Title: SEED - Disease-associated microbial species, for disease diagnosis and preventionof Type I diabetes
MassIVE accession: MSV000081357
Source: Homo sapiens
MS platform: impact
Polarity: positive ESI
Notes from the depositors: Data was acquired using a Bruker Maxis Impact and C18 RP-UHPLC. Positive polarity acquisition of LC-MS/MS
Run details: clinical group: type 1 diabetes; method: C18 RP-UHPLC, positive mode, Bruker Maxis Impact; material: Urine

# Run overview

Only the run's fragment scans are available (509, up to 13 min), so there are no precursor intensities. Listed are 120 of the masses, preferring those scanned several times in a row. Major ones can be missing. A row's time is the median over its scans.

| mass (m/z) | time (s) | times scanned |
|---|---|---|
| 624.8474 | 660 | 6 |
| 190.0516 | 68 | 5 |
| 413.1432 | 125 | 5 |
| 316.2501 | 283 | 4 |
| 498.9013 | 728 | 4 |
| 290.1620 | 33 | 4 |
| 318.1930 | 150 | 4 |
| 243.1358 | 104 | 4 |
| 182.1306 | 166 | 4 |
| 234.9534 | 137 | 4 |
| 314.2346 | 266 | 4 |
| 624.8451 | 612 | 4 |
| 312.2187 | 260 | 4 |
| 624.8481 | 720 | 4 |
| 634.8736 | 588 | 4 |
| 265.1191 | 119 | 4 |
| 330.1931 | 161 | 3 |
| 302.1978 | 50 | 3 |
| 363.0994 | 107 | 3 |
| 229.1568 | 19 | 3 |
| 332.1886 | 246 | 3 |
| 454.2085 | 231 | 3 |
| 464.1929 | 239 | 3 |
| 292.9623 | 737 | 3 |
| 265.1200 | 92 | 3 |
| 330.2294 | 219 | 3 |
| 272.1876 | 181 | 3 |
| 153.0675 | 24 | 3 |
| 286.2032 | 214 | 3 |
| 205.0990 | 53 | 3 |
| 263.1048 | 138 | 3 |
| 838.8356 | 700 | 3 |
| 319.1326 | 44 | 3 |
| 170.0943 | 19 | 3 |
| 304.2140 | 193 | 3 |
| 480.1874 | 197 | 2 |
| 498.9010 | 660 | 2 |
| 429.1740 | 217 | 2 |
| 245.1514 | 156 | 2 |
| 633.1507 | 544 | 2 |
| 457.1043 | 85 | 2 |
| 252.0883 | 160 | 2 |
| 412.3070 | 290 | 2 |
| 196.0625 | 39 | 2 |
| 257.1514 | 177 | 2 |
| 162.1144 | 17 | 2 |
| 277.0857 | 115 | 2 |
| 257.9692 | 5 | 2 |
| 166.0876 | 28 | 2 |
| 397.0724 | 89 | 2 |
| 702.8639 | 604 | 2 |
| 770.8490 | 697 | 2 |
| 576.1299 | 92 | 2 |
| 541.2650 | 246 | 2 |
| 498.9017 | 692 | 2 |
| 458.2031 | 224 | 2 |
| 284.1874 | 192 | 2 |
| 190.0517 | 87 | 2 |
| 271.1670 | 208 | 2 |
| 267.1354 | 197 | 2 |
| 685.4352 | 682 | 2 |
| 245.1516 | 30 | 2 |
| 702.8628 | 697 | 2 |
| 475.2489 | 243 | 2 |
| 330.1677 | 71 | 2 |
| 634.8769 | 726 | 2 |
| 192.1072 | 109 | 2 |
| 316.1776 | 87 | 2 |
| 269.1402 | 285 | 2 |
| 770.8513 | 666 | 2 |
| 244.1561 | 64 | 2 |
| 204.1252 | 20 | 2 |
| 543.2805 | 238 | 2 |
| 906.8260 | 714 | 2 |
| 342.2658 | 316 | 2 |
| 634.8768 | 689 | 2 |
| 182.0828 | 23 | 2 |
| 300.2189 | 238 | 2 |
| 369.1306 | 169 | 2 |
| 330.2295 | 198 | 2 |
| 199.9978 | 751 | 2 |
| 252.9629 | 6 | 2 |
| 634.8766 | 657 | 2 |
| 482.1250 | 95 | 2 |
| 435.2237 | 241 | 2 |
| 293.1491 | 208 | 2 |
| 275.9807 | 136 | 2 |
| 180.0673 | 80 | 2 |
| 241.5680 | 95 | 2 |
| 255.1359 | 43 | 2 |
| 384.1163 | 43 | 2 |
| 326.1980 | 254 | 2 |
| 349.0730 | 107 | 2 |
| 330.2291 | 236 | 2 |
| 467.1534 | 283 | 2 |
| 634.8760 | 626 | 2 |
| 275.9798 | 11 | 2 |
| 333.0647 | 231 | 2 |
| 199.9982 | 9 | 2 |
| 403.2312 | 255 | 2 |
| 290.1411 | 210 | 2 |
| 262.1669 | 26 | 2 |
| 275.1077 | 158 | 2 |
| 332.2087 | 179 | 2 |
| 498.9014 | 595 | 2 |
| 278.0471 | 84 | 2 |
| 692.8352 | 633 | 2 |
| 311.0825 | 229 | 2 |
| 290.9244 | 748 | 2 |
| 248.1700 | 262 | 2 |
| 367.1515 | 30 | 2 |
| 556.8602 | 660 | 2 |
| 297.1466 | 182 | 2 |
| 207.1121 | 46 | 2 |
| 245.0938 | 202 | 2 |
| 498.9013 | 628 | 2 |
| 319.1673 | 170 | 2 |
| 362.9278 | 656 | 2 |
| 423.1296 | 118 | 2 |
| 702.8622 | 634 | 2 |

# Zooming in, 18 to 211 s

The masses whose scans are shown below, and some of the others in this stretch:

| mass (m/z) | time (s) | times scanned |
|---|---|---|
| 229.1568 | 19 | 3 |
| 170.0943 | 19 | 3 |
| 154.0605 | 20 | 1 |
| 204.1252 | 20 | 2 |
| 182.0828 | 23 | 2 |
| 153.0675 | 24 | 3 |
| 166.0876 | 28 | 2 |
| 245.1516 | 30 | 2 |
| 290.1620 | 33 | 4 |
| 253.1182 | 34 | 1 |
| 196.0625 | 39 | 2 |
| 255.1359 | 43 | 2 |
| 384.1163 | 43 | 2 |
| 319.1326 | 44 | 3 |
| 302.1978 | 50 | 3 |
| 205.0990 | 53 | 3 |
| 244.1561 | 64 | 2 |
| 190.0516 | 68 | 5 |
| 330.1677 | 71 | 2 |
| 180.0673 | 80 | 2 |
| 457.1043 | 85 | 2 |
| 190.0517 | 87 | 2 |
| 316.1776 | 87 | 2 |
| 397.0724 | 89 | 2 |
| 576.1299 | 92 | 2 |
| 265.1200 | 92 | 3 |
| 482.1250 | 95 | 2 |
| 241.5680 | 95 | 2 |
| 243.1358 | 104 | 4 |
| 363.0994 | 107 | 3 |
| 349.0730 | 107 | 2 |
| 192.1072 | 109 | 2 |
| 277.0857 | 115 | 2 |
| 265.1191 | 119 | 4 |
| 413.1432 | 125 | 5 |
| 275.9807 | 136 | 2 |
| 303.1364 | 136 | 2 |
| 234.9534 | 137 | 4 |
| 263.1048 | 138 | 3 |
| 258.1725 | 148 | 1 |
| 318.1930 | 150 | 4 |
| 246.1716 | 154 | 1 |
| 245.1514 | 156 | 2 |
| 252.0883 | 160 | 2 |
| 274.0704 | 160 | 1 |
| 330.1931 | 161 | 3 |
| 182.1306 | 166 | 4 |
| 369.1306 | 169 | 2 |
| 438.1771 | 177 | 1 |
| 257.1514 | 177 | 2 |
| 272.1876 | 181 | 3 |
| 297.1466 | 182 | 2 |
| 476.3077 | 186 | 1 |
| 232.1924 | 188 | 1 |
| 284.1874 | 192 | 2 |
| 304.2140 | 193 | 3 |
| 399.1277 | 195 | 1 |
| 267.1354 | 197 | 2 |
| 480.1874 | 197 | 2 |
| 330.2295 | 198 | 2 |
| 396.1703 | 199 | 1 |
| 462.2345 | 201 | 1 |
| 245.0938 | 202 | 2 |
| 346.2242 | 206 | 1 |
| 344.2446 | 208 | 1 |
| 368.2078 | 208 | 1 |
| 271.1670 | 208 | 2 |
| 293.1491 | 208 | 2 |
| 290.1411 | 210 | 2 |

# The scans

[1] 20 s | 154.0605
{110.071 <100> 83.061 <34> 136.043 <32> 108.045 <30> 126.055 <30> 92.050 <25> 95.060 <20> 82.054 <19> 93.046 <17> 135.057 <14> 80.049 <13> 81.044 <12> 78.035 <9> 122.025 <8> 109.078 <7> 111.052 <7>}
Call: Neutral losses: CO2 to 110.071. No confident formula. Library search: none.

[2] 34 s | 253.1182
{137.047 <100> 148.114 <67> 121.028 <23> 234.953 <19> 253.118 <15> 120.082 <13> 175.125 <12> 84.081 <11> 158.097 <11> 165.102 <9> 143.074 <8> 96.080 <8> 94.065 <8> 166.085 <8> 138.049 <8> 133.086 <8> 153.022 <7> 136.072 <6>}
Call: Small ions: 84.081 C5H10N+. Formula candidates: C12H17N2O4+ 0.14. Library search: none.

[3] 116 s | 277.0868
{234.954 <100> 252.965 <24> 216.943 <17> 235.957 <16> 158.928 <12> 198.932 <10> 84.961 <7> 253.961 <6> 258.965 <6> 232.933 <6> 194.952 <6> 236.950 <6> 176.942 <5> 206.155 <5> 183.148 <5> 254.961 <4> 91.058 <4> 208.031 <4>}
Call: Reads as inorganic or metal-containing ion. (p = 0.80)

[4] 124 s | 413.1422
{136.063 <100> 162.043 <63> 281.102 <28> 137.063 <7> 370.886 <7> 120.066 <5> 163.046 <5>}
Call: C15H20N6O8, seen as [M+H]+. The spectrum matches N6-Threonylcarbamoyladenosine, CC(O)C(NC(=O)Nc1ncnc2c1ncn2C1OC(CO)C(O)C1O)C(=O)O (MSI level 2).
Assigned peaks: 120.066 C4H10NO3+; 281.102 C10H13N6O4+

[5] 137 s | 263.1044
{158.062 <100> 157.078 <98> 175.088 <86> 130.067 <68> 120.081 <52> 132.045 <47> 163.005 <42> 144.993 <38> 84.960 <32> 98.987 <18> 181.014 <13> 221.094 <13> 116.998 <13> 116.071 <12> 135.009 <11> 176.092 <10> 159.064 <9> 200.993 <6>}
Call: Likely formula C13H14N2O4 ([M+H]+, ion C13H15N2O4+). (p = 0.99).
Assigned peaks: 116.071 C5H10NO2+; 120.081 C8H10N+; 130.067 C9H8N+; 132.045 C8H6NO+; 157.078 C10H9N2+; 158.062 C10H8NO+; 175.088 C10H11N2O+ (C3H4O3 lost); 221.094 C11H13N2O3+ (C2H2O lost)

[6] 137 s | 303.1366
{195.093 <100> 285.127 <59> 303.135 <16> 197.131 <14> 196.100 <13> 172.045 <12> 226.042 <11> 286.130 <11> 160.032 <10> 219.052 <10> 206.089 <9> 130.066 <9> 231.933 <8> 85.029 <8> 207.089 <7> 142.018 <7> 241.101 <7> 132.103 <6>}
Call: Ion formula probably C16H19N2O4+. (p = 0.54).
Assigned peaks: 85.029 C4H5O2+; 130.066 C9H8N+; 132.103 C6H14NO2+; 195.093 C13H11N2+; 241.101 C14H13N2O2+ (C2H6O2 lost); 285.127 C16H17N2O3+ (H2O lost); 303.135 precursor

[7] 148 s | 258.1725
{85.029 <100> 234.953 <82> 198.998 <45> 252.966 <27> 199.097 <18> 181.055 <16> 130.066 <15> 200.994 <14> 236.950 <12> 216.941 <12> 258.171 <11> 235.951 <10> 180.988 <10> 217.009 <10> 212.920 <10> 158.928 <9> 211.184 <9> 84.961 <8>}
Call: Composition C13H24NO4+; not identified further. Some main peaks are unassigned, so the spectrum may be mixed.

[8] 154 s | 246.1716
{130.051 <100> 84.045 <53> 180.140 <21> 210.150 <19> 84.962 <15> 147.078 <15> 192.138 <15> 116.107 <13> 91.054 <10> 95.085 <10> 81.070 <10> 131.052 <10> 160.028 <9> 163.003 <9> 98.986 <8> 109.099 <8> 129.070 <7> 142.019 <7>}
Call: Composition C12H24NO4+; not identified further. (p = 0.97).
Assigned peaks: 81.070 C6H9+; 84.045 C4H6NO+; 91.054 C7H7+; 95.085 C7H11+; 116.107 C6H14NO+; 129.070 C10H9+; 130.051 C5H8NO3+; 180.140 C11H18NO+; 210.150 C12H20NO2+ (2 H2O lost)

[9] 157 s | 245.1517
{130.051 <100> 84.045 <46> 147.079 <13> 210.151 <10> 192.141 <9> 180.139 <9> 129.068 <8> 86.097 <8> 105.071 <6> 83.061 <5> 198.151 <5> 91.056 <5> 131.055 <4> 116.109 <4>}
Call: [M+H]+ of C11H20N2O4, probably hexanoylglutamine, CCCCCC(=O)NC(CCC(N)=O)C(=O)O. (p = 0.74).
Assigned peaks: 83.061 C4H7N2+; 84.045 C4H6NO+; 86.097 C5H12N+; 91.056 C7H7+; 105.071 C8H9+; 116.109 C6H14NO+; 129.068 C5H9N2O2+; 130.051 C5H8NO3+; 147.079 C5H11N2O3+ (C6H10O lost)
Possible structures for C11H20N2O4 [M+H]+ (probability): hexanoylglutamine, CCCCCC(=O)NC(CCC(N)=O)C(=O)O (74%); other (26%)

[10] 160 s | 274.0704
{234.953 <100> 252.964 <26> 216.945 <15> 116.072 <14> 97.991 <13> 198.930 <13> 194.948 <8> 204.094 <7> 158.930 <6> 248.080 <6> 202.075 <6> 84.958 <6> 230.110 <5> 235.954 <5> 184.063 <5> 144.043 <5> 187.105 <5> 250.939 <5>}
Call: Composition C12H13NNaO5+; not identified further. This ion alone may not settle the call. Some main peaks are unassigned, so the spectrum may be mixed.

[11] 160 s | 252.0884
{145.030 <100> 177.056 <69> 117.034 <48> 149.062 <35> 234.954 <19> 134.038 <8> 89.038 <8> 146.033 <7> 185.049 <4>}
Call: Composition C12H14NO5+; not identified further. (p = 0.99).
Assigned peaks: 89.038 C7H5+; 117.034 C8H5O+; 145.030 C9H5O2+; 149.062 C9H9O2+; 177.056 C10H9O3+ (C2H5NO2 lost)

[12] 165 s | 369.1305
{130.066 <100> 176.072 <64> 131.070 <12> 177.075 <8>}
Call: Likely formula C16H17NO8 ([M+NH4]+, ion C16H21N2O8+). (p = 0.98).
Assigned peaks: 130.066 C9H8N+; 176.072 C10H10NO2+
Possible structures for C16H17NO8 [M+NH4]+ (probability): O=C(O)Cc1cn(C2OC(C(=O)O)C(O)C(O)C2O)c2ccccc12 (in silico) (13%); Indolylacetylglucuronide, O=C(Cc1c[nH]c2ccccc12)OC1OC(C(=O)O)C(O)C(O)C1O (5%); other (82%)

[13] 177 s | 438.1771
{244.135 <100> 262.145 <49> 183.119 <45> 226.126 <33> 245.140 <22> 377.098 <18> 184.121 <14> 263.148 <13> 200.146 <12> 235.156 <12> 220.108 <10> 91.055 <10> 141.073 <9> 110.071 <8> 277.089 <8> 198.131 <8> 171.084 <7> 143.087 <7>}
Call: Likely formula C21H27NO9 ([M+H]+, ion C21H28NO9+). (p = 0.77).
Assigned peaks: 91.055 C7H7+; 143.087 C11H11+; 171.084 C12H11O+; 183.119 C14H15+; 198.131 C14H16N+; 200.146 C14H18N+; 226.126 C15H16NO+; 235.156 C11H23O5+; 244.135 C15H18NO2+; 262.145 C15H20NO3+; 277.089 C18H13O3+

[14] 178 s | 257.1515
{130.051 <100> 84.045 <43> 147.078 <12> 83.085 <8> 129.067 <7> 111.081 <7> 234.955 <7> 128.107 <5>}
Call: Likely formula C12H20N2O4 ([M+H]+, ion C12H21N2O4+). (p = 0.98).
Assigned peaks: 83.085 C6H11+; 84.045 C4H6NO+; 111.081 C7H11O+; 128.107 C7H14NO+; 129.067 C5H9N2O2+; 130.051 C5H8NO3+; 147.078 C5H11N2O3+
Possible structures for C12H20N2O4 [M+H]+ (probability): N(2)-[(2E)-3-methylhex-2-enoyl]-glutamine, CCCC(C)=CC(=O)NC(CCC(N)=O)C(=O)O (15%); 5-amino-2-(hept-2-enoylamino)-5-oxopentanoic acid, CCCCC=CC(=O)NC(CCC(N)=O)C(=O)O (in silico) (14%); other (71%)

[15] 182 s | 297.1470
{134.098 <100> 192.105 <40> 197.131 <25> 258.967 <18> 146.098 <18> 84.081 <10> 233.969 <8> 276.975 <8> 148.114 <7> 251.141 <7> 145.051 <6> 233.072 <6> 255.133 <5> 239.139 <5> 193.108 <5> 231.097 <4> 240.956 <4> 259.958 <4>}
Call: Likely formula C14H20N2O5 ([M+H]+, ion C14H21N2O5+). (p = 0.91). Class: Carboxylic acids and derivatives. This scan alone may not settle the call.
Assigned peaks: 84.081 C5H10N+; 134.098 C9H12N+; 145.051 C6H9O4+; 146.098 C10H12N+; 148.114 C10H14N+; 192.105 C11H14NO2+; 197.131 C10H17N2O2+; 231.097 C9H15N2O5+ (C5H6 lost); 239.139 C12H19N2O3+ (C2H2O2 lost); 251.141 C13H19N2O3+ (CH2O2 lost)
Possible structures for C14H20N2O5 [M+H]+ (probability): CC(=O)NC(CCCCn1cccc1C(=O)CO)C(=O)O (in silico) (10%); CC(=O)NC(CCCCn1c(C=O)ccc1CO)C(=O)O (in silico) (3%); other (87%)

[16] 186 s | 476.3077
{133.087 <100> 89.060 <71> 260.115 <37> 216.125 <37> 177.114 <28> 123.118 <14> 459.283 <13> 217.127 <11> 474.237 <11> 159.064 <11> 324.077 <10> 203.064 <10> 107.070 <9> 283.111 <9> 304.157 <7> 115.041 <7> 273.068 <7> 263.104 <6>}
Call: Composition C20H46NO11+; not identified further. (p = 0.93). Class: Organooxygen compounds.
Assigned peaks: 89.060 C4H9O2+; 107.070 C4H11O3+; 115.041 C5H7O3+; 123.118 C9H15+; 133.087 C6H13O3+; 177.114 C8H17O4+; 216.125 C10H18NO4+; 260.115 C11H18NO6+; 459.283 C20H43O11+ (NH3 lost)

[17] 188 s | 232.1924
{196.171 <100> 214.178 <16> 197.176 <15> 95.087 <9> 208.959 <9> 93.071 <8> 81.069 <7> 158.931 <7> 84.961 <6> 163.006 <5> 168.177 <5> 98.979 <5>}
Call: Likely formula C12H25NO3 ([M+H]+, ion C12H26NO3+). (p = 0.94).
Assigned peaks: 81.069 C6H9+; 93.071 C7H9+; 95.087 C7H11+; 168.177 C11H22N+ (CH2O2 + H2O lost); 196.171 C12H22NO+ (2 H2O lost)

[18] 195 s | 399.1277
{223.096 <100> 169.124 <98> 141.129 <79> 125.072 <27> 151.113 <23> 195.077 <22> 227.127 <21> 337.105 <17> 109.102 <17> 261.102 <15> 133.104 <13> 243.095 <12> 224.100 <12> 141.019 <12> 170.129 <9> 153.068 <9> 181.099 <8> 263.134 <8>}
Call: Ion formula probably C16H24NaO10+. (p = 0.70).
Assigned peaks: 109.102 C8H13+; 133.104 C10H13+; 141.019 C6H5O4+; 141.129 C9H17O+; 151.113 C10H15O+; 169.124 C10H17O2+; 223.096 C10H16NaO4+

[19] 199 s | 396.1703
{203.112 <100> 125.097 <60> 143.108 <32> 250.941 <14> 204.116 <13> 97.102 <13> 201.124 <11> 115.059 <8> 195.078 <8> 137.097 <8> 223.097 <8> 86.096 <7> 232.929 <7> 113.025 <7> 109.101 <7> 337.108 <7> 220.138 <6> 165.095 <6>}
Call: Ion formula probably C16H30NO8S+. (p = 0.78).
Assigned peaks: 86.096 C5H12N+; 97.102 C7H13+; 109.101 C8H13+; 113.025 C5H5O3+; 115.059 C6H11S+; 125.097 C8H13O+; 137.097 C9H13O+; 143.108 C8H15O2+; 165.095 C7H17O2S+; 203.112 C10H19O2S+; 220.138 C10H22NO2S+

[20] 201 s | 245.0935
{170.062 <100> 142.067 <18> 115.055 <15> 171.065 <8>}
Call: Likely formula C13H12N2O3 ([M+H]+, ion C13H13N2O3+). (p = 1.00). Class: Carboxylic acids and derivatives.
Assigned peaks: 115.055 C9H7+; 142.067 C10H8N+; 170.062 C11H8NO+ (C2H5NO2 lost)

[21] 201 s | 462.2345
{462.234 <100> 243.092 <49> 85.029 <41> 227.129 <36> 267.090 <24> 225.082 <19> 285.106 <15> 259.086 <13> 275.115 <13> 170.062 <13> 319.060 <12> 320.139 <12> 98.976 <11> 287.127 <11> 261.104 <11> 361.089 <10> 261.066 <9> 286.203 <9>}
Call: Ion formula probably C21H36NO10+. This scan alone may not settle the call. (p = 0.84).
Assigned peaks: 85.029 C4H5O2+; 170.062 C11H8NO+; 227.129 C12H19O4+; 259.086 C11H15O7+; 275.115 C12H19O7+; 286.203 C15H28NO4+; 320.139 C13H22NO8+; 462.234 precursor

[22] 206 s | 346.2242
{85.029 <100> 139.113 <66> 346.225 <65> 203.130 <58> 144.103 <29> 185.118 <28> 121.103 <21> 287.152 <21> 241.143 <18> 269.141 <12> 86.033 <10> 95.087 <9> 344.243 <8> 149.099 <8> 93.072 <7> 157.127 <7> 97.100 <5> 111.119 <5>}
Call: acylcarnitine; CAR 10:1;O2; C17H31NO6; [M+H]+. The places of the oxygens and of any double bond are not determined.
Assigned peaks: 85.029 C4H5O2+; 93.072 C7H9+; 95.087 C7H11+; 97.100 C7H13+; 111.119 C8H15+; 121.103 C9H13+; 139.113 C9H15O+; 144.103 C7H14NO2+; 149.099 C10H13O+; 185.118 C10H17O3+; 203.130 C10H19O4+; 241.143 C13H21O4+; 269.141 C14H21O5+; 287.152 C14H23O6+ (C3H9N lost); 346.225 precursor

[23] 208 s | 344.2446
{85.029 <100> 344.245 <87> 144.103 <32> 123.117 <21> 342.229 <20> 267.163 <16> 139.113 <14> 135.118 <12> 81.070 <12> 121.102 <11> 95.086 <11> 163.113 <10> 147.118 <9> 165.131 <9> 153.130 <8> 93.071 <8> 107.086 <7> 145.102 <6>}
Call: Lipid: CAR 11:1;O (C18H33NO5, [M+H]+).
Assigned peaks: 81.070 C6H9+; 85.029 C4H5O2+; 93.071 C7H9+; 95.086 C7H11+; 107.086 C8H11+; 121.102 C9H13+; 123.117 C9H15+; 135.118 C10H15+; 139.113 C9H15O+; 144.103 C7H14NO2+; 145.102 C11H13+; 147.118 C11H15+; 153.130 C10H17O+; 163.113 C11H15O+; 165.131 C11H17O+; 267.163 C15H23O4+; 344.245 precursor

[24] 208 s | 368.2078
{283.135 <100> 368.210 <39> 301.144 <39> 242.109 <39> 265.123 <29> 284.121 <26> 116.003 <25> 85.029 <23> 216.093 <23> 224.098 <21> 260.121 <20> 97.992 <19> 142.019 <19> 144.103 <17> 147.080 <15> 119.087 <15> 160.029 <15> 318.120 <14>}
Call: Appears at about the same time as scan 22, and the two masses fit one molecule, C17H31NO6, as [M+H]+ there and [M+Na]+ here. Probably CAR 10:1;O2, C17H31NO6, as [M+Na]+. This ion alone may not settle the call. (p = 0.72).
Assigned peaks: 85.029 C4H5O2+; 119.087 C9H11+; 144.103 C7H14NO2+; 368.210 precursor

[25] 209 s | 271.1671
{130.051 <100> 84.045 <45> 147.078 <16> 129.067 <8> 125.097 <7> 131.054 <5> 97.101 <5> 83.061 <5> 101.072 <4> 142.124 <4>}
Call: Likely formula C13H22N2O4 ([M+H]+, ion C13H23N2O4+). (p = 0.94). Class: Carboxylic acids and derivatives.
Assigned peaks: 83.061 C4H7N2+; 84.045 C4H6NO+; 97.101 C7H13+; 101.072 C4H9N2O+; 125.097 C8H13O+; 129.067 C5H9N2O2+; 130.051 C5H8NO3+; 142.124 C8H16NO+; 147.078 C5H11N2O3+

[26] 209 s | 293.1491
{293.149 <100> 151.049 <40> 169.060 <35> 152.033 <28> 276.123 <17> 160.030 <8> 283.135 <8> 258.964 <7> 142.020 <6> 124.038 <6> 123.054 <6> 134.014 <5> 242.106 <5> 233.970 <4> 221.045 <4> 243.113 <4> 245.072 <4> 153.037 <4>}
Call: Appears at about the same time as scan 25, and the two masses fit one molecule, C13H22N2O4, as [M+H]+ there and [M+Na]+ here. That would make the ion C13H22N2NaO4+.
Assigned peaks: 123.054 C4H8N2NaO+; 124.038 C4H7NNaO2+; 151.049 C5H8N2NaO2+; 152.033 C5H7NNaO3+; 169.060 C5H10N2NaO3+; 276.123 C13H19NNaO4+ (NH3 lost); 293.149 precursor

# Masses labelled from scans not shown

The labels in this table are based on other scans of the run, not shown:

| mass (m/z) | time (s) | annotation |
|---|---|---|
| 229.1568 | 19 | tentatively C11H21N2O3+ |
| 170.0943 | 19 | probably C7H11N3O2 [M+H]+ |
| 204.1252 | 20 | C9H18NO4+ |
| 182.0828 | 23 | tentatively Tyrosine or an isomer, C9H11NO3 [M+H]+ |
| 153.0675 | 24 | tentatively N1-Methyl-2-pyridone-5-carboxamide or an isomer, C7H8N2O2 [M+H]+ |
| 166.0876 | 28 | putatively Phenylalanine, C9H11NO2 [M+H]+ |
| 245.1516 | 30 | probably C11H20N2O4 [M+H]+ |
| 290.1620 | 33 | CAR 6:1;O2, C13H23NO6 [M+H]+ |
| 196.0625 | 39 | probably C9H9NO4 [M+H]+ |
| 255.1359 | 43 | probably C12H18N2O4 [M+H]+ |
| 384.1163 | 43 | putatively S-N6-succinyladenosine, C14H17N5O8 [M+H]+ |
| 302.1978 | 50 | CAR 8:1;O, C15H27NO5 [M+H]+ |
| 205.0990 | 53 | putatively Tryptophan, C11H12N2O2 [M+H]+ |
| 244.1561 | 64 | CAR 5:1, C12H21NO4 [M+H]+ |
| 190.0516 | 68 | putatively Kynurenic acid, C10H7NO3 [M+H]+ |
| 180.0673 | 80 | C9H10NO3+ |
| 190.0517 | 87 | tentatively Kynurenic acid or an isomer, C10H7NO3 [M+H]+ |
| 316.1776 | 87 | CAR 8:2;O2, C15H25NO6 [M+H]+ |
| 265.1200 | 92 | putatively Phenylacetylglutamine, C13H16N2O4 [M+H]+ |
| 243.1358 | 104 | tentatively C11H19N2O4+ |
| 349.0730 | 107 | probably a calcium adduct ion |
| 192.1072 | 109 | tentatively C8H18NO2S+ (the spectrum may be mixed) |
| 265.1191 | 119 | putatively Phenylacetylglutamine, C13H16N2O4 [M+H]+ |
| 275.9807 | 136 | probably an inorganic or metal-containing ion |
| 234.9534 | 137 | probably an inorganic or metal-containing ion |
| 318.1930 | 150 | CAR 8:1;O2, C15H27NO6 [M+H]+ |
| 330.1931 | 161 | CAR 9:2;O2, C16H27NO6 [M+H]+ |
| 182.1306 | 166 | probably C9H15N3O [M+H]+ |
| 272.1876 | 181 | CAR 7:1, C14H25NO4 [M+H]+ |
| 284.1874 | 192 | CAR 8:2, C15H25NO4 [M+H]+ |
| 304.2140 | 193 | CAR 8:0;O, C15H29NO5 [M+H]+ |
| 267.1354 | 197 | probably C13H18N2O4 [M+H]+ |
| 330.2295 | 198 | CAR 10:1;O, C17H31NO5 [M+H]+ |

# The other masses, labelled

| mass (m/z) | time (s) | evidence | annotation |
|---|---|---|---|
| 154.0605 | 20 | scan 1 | unlabelled |
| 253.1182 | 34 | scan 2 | unlabelled |
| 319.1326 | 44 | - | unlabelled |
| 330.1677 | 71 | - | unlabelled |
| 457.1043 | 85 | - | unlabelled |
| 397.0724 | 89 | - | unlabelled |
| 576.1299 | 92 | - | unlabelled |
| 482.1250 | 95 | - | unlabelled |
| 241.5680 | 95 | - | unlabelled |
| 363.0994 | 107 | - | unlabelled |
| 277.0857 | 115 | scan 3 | probably an inorganic or metal-containing ion |
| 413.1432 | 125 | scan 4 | putatively N6-Threonylcarbamoyladenosine, C15H20N6O8 [M+H]+ |
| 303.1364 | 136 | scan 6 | tentatively C16H19N2O4+ |
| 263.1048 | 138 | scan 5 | probably C13H14N2O4 [M+H]+ |
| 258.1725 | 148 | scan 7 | probably C13H24NO4+ (the spectrum may be mixed) |
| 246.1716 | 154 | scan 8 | C12H24NO4+ |
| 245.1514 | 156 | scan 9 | likely hexanoylglutamine, C11H20N2O4 [M+H]+ |
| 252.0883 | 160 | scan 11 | C12H14NO5+ |
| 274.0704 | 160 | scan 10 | probably C12H13NNaO5+ (the spectrum may be mixed) |
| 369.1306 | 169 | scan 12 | probably C16H17NO8 [M+NH4]+ |
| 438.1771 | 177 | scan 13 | probably C21H27NO9 [M+H]+ |
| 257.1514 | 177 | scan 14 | probably C12H20N2O4 [M+H]+ |
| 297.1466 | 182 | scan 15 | probably C14H20N2O5 [M+H]+ |
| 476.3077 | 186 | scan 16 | C20H46NO11+ |
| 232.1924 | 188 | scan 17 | probably C12H25NO3 [M+H]+ |
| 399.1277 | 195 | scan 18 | tentatively C16H24NaO10+ |
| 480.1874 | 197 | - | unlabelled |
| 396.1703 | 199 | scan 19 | tentatively C16H30NO8S+ |
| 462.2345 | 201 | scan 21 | tentatively C21H36NO10+ |
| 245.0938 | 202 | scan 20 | probably C13H12N2O3 [M+H]+ |
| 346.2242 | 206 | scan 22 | CAR 10:1;O2, C17H31NO6 [M+H]+ |
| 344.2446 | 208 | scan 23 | CAR 11:1;O, C18H33NO5 [M+H]+ |
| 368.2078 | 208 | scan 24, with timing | probably [M+Na]+ of the molecule that gives 346.2242 (CAR 10:1;O2) |
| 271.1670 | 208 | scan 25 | probably C13H22N2O4 [M+H]+ |
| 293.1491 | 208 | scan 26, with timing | probably [M+Na]+ of the molecule that gives 271.1670 (C13H22N2O4) |
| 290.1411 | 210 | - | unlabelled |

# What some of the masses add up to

- At 206 s, 2 masses probably come from one molecule, CAR 10:1;O2 (C17H31NO6): 346.2242 [M+H]+ and 368.2078 [M+Na]+.
- At 208 s, 2 masses probably come from one molecule, C13H22N2O4: 271.1670 [M+H]+ and 293.1491 [M+Na]+.